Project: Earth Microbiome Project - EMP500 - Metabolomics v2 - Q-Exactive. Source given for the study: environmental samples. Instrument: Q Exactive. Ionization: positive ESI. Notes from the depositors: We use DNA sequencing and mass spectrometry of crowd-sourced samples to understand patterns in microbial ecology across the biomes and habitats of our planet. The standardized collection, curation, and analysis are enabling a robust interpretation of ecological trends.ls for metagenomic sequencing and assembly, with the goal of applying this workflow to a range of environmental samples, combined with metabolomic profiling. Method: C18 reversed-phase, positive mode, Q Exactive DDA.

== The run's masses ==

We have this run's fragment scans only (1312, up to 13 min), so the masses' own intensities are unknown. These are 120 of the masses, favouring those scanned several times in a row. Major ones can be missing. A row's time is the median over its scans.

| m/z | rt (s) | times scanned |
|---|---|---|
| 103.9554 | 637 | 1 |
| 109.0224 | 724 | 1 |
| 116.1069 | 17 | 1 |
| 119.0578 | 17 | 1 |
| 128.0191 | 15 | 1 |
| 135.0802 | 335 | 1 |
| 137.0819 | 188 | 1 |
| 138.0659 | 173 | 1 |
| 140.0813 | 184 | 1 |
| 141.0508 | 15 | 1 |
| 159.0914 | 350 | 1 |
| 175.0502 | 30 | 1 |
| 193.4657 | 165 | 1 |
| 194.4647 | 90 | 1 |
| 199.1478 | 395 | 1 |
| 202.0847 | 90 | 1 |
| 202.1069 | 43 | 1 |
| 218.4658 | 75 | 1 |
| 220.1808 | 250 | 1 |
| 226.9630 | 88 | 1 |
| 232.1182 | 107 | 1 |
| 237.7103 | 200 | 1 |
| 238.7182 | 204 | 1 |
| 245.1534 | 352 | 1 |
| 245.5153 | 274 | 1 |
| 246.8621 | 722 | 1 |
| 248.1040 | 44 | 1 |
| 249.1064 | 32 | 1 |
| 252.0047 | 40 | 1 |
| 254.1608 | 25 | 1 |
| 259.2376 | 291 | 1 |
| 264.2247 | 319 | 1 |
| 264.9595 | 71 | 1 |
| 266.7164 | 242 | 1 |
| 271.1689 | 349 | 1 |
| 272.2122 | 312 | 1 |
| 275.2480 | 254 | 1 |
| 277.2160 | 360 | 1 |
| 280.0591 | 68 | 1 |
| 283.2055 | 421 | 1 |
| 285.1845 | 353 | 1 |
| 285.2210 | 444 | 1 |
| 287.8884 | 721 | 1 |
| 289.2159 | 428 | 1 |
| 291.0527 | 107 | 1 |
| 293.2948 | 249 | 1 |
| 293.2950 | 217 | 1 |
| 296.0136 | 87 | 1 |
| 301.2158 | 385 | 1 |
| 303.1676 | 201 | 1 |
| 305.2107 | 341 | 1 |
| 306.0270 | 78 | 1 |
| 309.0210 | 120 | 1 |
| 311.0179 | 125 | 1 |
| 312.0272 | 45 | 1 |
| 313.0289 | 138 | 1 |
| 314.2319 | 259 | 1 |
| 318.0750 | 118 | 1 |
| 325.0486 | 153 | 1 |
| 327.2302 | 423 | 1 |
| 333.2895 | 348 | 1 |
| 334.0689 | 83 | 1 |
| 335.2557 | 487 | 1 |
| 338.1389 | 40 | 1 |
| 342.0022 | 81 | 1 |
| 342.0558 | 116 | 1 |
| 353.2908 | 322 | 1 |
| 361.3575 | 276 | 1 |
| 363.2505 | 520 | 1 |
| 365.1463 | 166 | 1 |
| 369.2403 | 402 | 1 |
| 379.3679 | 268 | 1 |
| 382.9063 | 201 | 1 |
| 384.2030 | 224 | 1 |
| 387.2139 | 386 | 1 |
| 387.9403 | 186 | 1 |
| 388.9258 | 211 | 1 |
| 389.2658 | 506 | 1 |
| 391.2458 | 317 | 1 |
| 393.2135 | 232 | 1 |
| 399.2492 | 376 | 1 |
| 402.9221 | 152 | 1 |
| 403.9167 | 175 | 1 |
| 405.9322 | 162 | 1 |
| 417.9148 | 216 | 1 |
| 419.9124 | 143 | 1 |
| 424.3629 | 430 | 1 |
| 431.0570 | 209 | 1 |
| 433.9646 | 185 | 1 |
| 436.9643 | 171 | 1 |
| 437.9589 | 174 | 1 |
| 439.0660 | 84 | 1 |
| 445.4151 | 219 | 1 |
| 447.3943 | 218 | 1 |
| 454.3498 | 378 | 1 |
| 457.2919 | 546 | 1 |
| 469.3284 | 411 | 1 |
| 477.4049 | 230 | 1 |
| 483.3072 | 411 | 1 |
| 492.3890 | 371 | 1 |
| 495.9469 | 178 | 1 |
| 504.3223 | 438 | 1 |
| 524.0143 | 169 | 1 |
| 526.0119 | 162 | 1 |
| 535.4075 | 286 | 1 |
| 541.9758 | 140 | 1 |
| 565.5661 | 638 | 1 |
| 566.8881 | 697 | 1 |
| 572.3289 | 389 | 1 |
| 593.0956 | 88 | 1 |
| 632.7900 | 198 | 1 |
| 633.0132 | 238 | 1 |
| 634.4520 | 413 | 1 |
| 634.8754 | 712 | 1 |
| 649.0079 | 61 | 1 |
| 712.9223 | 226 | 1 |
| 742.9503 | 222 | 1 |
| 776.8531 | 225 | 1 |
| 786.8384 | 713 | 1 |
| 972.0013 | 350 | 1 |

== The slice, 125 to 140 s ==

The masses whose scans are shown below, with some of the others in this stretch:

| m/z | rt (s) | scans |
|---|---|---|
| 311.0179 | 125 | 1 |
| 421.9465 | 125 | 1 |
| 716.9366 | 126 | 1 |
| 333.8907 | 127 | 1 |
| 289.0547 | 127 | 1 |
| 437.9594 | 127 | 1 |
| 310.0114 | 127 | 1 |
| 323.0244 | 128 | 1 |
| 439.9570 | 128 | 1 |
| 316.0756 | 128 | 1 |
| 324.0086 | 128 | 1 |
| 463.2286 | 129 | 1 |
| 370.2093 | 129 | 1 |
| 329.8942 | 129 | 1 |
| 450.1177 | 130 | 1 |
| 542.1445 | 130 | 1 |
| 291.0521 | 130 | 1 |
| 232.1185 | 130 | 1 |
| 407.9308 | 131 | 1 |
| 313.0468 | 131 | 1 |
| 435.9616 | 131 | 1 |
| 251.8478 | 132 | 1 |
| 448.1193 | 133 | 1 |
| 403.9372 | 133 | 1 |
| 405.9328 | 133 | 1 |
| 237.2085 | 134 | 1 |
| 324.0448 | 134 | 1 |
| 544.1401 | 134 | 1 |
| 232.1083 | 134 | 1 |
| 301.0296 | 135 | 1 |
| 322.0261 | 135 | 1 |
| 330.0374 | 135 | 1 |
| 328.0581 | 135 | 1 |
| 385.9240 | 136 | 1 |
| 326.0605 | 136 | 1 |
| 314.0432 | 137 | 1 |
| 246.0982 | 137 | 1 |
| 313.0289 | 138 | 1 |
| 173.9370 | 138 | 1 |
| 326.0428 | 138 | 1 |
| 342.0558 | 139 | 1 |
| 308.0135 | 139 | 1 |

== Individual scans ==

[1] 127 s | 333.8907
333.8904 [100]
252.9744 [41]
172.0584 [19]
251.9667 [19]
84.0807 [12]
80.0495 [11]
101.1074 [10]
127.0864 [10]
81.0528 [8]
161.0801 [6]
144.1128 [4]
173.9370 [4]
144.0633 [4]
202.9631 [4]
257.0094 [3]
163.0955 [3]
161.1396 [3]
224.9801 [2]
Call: Small ions: 127.0864 C6H11N2O+, 101.1074 C5H13N2+, 84.0807 C5H10N+, 80.0495 C5H6N+.

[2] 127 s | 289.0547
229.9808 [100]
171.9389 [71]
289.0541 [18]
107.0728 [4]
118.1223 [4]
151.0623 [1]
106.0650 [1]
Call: Likely inorganic or metal-containing ion.

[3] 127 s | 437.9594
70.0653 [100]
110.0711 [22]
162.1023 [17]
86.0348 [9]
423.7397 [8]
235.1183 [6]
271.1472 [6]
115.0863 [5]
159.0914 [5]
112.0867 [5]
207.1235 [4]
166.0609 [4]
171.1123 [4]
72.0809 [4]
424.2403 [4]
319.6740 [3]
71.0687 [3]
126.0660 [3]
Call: Small ions: 162.1023 C9H12N3+, 115.0863 C5H11N2O+, 110.0711 C5H8N3+, 70.0653 C4H8N+.

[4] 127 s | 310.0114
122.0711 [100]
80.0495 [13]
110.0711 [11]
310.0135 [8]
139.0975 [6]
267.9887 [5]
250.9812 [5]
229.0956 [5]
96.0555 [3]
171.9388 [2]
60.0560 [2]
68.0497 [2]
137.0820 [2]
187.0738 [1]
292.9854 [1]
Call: Small ions: 80.0495 C5H6N+.

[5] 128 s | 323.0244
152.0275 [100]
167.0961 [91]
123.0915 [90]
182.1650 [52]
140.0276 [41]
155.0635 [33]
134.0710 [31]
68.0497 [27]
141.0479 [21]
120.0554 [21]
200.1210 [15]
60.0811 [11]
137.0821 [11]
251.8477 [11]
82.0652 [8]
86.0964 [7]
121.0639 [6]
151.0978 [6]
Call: Small ions: 120.0554 C6H6N3+, 86.0964 C5H12N+, 82.0652 C5H8N+, 68.0497 C4H6N+, 60.0811 C3H10N+.

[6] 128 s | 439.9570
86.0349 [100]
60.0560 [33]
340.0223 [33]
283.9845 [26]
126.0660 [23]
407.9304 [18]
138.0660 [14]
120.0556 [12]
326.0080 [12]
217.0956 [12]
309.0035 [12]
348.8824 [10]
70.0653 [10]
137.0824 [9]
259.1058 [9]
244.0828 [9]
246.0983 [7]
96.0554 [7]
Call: Precursor loses CH4O to 407.9304. Small ions: 138.0660 C6H8N3O+, 137.0824 C6H9N4+, 126.0660 C5H8N3O+, 120.0556 C6H6N3+, 96.0554 C4H6N3+, 70.0653 C4H8N+.

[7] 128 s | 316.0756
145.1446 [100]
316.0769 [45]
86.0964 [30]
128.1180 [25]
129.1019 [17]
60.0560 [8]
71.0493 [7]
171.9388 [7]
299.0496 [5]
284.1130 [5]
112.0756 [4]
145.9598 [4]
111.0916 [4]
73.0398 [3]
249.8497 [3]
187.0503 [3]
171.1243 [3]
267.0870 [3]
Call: Small ions: 86.0964 C5H12N+, 71.0493 C4H7O+.

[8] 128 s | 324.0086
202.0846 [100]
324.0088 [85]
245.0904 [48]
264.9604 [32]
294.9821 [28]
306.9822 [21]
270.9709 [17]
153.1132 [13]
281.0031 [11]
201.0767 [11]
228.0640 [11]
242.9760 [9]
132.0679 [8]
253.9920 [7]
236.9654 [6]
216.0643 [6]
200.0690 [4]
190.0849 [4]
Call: Ion C11H11BrN5O2+, likely [M+H]+ of C11H10BrN5O2; structure open.
Assigned peaks: 201.0767: C10H9N4O+ loss of CH2BrNO | 202.0846: C10H10N4O+• | 228.0640: C11H8N4O2+• | 236.9654: C9H6BrN2O+ loss of C2H5N3O | 242.9760: C8H8BrN2O2+ loss of C3H3N3 | 245.0904: C11H11N5O2+• | 253.9920: C9H9BrN3O+ loss of C2H2N2O | 264.9604: C10H6BrN2O2+ loss of CH5N3 | 281.0031: C10H10BrN4O+ loss of HNCO | 294.9821: C10H8BrN4O2+ loss of CH3N | 306.9822: C11H8BrN4O2+ loss of NH3 | 324.0088: C11H11BrN5O2+ precursor

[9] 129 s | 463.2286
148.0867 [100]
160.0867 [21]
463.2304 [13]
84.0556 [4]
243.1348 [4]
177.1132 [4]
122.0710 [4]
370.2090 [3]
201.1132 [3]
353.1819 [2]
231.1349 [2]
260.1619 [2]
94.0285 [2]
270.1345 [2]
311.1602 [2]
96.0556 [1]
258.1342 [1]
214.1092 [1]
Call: Formula candidates: C21H31N6O6+, score 0.54. The first would be C21H30N6O6 as [M+H]+. If C21H31N6O6+: fragment formulas: 160.0867 C9H10N3+, 148.0867 C8H10N3+.

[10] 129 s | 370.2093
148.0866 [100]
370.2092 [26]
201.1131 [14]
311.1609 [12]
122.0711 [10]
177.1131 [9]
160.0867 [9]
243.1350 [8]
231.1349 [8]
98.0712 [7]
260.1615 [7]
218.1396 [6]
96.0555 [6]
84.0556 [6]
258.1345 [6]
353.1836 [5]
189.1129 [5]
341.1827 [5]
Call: Ion C17H24N9O+, likely [M+H]+ of C17H23N9O; structure open.
Assigned peaks: 84.0556: C3H6N3+ | 96.0555: C4H6N3+ | 98.0712: C4H8N3+ | 122.0711: C6H8N3+ | 148.0866: C8H10N3+ | 160.0867: C9H10N3+ | 189.1129: C10H13N4+ loss of C7H11N5O | 201.1131: C11H13N4+ loss of C6H11N5O | 218.1396: C11H16N5+ loss of C6H8N4O | 231.1349: C11H15N6+ loss of C6H9N3O | 243.1350: C12H15N6+ loss of C5H9N3O | 258.1345: C13H16N5O+ loss of C4H8N4 | 260.1615: C12H18N7+ loss of C5H6N2O | 311.1609: C16H19N6O+ loss of CH5N3 | 341.1827: C16H21N8O+ loss of CH3N | 353.1836: C17H21N8O+ loss of NH3 | 370.2092: C17H24N9O+ precursor

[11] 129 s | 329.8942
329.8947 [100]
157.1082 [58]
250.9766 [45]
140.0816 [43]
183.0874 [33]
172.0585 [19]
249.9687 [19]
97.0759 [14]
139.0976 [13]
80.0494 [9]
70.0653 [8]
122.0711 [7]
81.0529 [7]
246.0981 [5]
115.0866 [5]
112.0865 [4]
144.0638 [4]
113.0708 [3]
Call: Small ions: 122.0711 C6H8N3+, 115.0866 C5H11N2O+, 113.0708 C5H9N2O+, 112.0865 C5H10N3+, 97.0759 C5H9N2+, 80.0494 C5H6N+, 70.0653 C4H8N+.

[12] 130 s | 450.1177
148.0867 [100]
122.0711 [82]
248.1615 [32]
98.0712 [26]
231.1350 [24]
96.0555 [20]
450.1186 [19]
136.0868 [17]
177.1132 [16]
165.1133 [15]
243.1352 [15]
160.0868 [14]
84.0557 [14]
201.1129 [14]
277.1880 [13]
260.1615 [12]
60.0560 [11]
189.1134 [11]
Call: Small ions: 165.1133 C8H13N4+, 160.0868 C9H10N3+, 148.0867 C8H10N3+, 136.0868 C7H10N3+, 122.0711 C6H8N3+, 98.0712 C4H8N3+, 96.0555 C4H6N3+, 84.0557 C3H6N3+.

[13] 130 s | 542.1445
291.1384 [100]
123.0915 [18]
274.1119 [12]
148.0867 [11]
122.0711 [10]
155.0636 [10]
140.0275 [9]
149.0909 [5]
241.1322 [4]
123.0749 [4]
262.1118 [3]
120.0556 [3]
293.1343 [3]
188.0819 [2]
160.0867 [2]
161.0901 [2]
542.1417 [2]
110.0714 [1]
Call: Ion formula probably C22H26BrN10O2+. What was isolated is the M+1 isotope of that ion.

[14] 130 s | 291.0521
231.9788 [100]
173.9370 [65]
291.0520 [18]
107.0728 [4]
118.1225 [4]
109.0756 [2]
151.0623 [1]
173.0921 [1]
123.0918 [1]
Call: Likely inorganic or metal-containing ion.

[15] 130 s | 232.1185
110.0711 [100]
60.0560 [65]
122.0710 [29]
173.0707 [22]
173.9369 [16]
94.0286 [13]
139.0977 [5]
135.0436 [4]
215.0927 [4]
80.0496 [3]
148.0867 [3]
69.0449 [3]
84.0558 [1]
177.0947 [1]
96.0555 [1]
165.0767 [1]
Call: Ion formula probably C11H14N5O+. Possibly formed in the source.
Assigned peaks: 94.0286: C5H4NO+ loss of C6H10N4 | 110.0711: C5H8N3+ loss of C6H6N2O | 122.0710: C6H8N3+ loss of C5H6N2O | 139.0977: C6H11N4+ loss of C5H3NO | 173.0707: C10H9N2O+ loss of CH5N3 | 215.0927: C11H11N4O+ loss of NH3

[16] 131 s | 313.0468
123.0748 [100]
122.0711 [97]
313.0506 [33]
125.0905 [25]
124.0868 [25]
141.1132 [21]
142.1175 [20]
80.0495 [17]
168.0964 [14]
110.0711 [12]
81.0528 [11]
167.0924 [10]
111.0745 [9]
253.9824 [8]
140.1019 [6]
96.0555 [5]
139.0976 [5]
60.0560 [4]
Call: Small ions: 110.0711 C5H8N3+, 96.0555 C4H6N3+, 80.0495 C5H6N+.

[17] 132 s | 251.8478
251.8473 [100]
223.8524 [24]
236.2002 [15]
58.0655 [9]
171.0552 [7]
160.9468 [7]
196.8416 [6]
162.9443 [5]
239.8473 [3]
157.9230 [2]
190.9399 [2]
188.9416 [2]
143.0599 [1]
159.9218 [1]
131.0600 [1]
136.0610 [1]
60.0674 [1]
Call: Precursor loses CO to 223.8524.

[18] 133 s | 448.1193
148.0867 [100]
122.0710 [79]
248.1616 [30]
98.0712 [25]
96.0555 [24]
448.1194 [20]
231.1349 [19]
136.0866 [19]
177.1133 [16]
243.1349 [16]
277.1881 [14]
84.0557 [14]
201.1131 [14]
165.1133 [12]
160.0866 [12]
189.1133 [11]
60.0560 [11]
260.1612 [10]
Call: Ion C17H23BrN9O+, likely [M+H]+ of C17H22BrN9O; structure open.
Possible structures for C17H22BrN9O [M+H]+ (probability): NCC1C(CNC(=O)c2cc(Br)c[nH]2)C(c2cnc(N)[nH]2)C1c1cnc(N)[nH]1 (in silico) (0.11) | NCC1C(c2cnc(N)[nH]2)C(CNC(=O)c2cc(Br)c[nH]2)C1c1cnc(N)[nH]1 (in silico) (0.03) | something else (0.86)
Assigned peaks: 84.0557: C3H6N3+ | 96.0555: C4H6N3+ | 98.0712: C4H8N3+ | 122.0710: C6H8N3+ | 136.0866: C7H10N3+ | 148.0867: C8H10N3+ | 160.0866: C9H10N3+ | 165.1133: C8H13N4+ | 189.1133: C10H13N4+ | 201.1131: C11H13N4+ | 231.1349: C11H15N6+ | 243.1349: C12H15N6+ | 248.1616: C11H18N7+ loss of C6H5BrN2O | 260.1612: C12H18N7+ loss of C5H5BrN2O | 277.1881: C12H21N8+ loss of C5H2BrNO | 448.1194: C17H23BrN9O+ precursor

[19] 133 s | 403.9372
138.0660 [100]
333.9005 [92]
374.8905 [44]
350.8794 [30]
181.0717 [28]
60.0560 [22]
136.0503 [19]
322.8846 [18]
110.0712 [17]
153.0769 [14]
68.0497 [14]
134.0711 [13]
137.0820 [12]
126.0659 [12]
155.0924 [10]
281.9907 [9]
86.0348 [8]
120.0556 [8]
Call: Small ions: 155.0924 C6H11N4O+, 153.0769 C6H9N4O+, 138.0660 C6H8N3O+, 137.0820 C6H9N4+, 134.0711 C7H8N3+, 126.0659 C5H8N3O+, 120.0556 C6H6N3+, 110.0712 C5H8N3+, 68.0497 C4H6N+.

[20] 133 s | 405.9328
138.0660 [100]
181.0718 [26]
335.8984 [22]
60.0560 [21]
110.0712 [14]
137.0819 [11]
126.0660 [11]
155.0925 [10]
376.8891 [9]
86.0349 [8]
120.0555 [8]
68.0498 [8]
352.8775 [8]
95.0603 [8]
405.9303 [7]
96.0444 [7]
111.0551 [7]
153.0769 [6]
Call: Small ions: 155.0925 C6H11N4O+, 153.0769 C6H9N4O+, 138.0660 C6H8N3O+, 137.0819 C6H9N4+, 126.0660 C5H8N3O+, 120.0555 C6H6N3+, 111.0551 C5H7N2O+, 110.0712 C5H8N3+, 96.0444 C5H6NO+, 95.0603 C5H7N2+, 68.0498 C4H6N+.

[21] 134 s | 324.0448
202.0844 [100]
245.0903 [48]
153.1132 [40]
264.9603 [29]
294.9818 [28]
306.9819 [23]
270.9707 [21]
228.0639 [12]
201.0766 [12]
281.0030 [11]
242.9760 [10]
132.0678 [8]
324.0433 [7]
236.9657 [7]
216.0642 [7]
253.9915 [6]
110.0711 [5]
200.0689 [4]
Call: Ion formula probably C12H15BrN5O+. This ion alone may not settle the call.
Assigned peaks: 110.0711: C5H8N3+ | 153.1132: C7H13N4+ loss of C5H2BrNO | 201.0766: C10H9N4O+ loss of C2H6BrN | 202.0844: C10H10N4O+• | 236.9657: C9H6BrN2O+ loss of C3H9N3 | 253.9915: C9H9BrN3O+ loss of C3H6N2 | 281.0030: C10H10BrN4O+ loss of C2H5N | 324.0433: C12H15BrN5O+ precursor

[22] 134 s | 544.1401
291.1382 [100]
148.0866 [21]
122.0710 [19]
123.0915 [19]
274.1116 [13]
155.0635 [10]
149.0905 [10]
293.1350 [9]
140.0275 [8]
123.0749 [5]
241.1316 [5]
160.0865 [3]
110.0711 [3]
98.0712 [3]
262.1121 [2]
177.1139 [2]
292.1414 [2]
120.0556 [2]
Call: Small ions: 148.0866 C8H10N3+, 123.0915 C7H11N2+, 122.0710 C6H8N3+.

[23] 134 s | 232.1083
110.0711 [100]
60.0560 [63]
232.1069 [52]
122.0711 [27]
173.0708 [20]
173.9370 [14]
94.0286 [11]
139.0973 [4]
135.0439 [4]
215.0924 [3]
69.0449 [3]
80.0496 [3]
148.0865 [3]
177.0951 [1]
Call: Ion formula C12H14N3O2+; adduct and structure open. This scan alone may not settle the call.
Assigned peaks: 94.0286: C5H4NO+ loss of C7H10N2O | 110.0711: C5H8N3+ loss of C7H6O2 | 122.0711: C6H8N3+ loss of C6H6O2 | 173.0708: C10H9N2O+ loss of C2H5NO | 232.1069: C12H14N3O2+ precursor

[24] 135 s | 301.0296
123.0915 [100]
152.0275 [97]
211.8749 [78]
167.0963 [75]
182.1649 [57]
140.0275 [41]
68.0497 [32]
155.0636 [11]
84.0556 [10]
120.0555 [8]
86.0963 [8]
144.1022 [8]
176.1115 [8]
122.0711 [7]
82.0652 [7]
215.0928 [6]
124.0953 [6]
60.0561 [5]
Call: Small ions: 86.0963 C5H12N+, 84.0556 C3H6N3+, 82.0652 C5H8N+, 68.0497 C4H6N+.

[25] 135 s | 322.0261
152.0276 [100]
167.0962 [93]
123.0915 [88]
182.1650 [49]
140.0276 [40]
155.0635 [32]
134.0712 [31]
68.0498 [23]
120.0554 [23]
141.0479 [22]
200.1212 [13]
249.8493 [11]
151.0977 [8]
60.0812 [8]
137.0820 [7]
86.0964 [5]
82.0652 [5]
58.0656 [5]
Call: Small ions: 120.0554 C6H6N3+, 86.0964 C5H12N+, 82.0652 C5H8N+, 68.0498 C4H6N+.

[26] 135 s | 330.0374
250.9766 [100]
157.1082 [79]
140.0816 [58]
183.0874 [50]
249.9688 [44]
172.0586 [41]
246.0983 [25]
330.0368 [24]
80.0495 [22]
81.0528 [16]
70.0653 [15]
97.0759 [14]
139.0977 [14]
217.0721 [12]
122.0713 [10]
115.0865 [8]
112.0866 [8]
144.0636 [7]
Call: Small ions: 140.0816 C6H10N3O+, 122.0713 C6H8N3+, 115.0865 C5H11N2O+, 112.0866 C5H10N3+, 97.0759 C5H9N2+, 80.0495 C5H6N+, 70.0653 C4H8N+.

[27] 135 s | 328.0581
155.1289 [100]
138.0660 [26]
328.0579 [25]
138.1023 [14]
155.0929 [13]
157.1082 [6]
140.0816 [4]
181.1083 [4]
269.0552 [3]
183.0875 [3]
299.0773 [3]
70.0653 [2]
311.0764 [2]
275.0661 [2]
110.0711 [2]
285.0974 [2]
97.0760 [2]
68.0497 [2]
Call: Small ions: 138.1023 C7H12N3+, 138.0660 C6H8N3O+.

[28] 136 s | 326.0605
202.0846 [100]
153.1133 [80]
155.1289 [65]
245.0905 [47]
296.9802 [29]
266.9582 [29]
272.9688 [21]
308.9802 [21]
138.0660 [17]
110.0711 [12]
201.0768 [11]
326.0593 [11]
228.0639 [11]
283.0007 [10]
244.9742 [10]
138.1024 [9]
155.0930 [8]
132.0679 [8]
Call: Small ions: 138.0660 C6H8N3O+, 110.0711 C5H8N3+. Formula candidates: C12H17BrN5O+, score 0.17.

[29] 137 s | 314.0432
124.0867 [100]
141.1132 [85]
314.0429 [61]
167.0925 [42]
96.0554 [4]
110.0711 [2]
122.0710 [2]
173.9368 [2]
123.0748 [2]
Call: Small ions: 124.0867 C6H10N3+.

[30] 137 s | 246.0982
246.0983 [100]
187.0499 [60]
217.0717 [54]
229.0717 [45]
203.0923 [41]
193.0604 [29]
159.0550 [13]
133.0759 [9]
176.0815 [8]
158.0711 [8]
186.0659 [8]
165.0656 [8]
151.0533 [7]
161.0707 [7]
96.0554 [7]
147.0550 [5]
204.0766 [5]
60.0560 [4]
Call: Tentatively N=C1NC(=O)C(=C2CCNC(=O)c3[nH]ccc32)N1 (C11H11N5O2, [M+H]+).
Possible structures for C11H11N5O2 [M+H]+ (probability): N=C1NC(=O)C(=C2CCNC(=O)c3[nH]ccc32)N1 (0.59) | NC1=NC(=C2CNC(=O)c3[nH]ccc3C2)C(=O)N1 (0.06) | something else (0.35)
Assigned peaks: 96.0554: C4H6N3+ loss of C7H6N2O2 | 133.0759: C8H9N2+ loss of C3H3N3O2 | 147.0550: C8H7N2O+ loss of C3H5N3O | 158.0711: C9H8N3+ loss of C2H4N2O2 | 159.0550: C9H7N2O+ loss of C2H5N3O | 161.0707: C9H9N2O+ loss of C2H3N3O | 165.0656: C8H9N2O2+ loss of C3H3N3 | 176.0815: C9H10N3O+ loss of C2H2N2O | 186.0659: C10H8N3O+ loss of CH4N2O | 187.0499: C10H7N2O2+ loss of CH5N3 | 203.0923: C10H11N4O+ loss of HNCO | 204.0766: C10H10N3O2+ loss of CH2N2 | 217.0717: C10H9N4O2+ loss of CH3N | 229.0717: C11H9N4O2+ loss of NH3 | 246.0983: C11H12N5O2+ precursor

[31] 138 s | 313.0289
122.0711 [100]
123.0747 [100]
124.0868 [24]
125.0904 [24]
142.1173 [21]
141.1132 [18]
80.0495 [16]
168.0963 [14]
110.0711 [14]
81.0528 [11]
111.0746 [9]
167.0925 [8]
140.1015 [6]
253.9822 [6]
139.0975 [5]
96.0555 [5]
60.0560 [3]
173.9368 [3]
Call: Small ions: 110.0711 C5H8N3+, 80.0495 C5H6N+.

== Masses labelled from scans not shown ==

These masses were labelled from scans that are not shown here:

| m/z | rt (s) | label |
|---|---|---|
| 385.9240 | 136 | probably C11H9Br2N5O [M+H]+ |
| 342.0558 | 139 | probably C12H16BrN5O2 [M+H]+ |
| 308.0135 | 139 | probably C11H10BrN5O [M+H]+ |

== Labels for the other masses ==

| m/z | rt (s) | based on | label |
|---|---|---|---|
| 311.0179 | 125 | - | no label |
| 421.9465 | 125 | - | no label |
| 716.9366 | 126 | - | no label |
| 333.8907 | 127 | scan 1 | no label |
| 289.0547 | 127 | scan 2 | probably an inorganic or metal-containing ion |
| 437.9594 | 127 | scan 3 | no label |
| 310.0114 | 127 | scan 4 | no label |
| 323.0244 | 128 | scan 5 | no label |
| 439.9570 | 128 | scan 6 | no label |
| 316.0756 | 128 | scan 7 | no label |
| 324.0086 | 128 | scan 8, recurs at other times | probably C11H10BrN5O2 [M+H]+ (perhaps background, or a peak's tail) |
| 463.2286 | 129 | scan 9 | no label |
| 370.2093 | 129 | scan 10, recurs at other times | probably C17H23N9O [M+H]+ (perhaps background, or a peak's tail) |
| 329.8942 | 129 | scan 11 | no label |
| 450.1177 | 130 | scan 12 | no label |
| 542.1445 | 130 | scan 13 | perhaps an isotope peak of C22H26BrN10O2+ |
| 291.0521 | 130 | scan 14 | probably an inorganic or metal-containing ion |
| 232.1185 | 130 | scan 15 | tentatively C11H14N5O+ |
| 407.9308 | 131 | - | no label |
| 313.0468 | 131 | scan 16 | no label |
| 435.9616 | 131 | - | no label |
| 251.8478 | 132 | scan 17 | no label |
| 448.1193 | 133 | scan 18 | probably C17H22BrN9O [M+H]+ |
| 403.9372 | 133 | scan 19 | no label |
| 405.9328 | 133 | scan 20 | no label |
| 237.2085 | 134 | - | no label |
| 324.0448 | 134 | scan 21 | tentatively C12H15BrN5O+ |
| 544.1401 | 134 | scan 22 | no label |
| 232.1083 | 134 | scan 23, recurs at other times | probably C12H14N3O2+ (perhaps background, or a peak's tail) |
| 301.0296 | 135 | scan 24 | no label |
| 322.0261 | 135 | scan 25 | no label |
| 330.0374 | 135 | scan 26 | no label |
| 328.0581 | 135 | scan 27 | no label |
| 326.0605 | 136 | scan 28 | no label |
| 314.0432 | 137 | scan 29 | no label |
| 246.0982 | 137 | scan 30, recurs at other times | tentatively N=C1NC(=O)C(=C2CCNC(=O)c3[nH]ccc32)N1, C11H11N5O2 [M+H]+ (perhaps background, or a peak's tail) |
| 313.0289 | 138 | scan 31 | no label |
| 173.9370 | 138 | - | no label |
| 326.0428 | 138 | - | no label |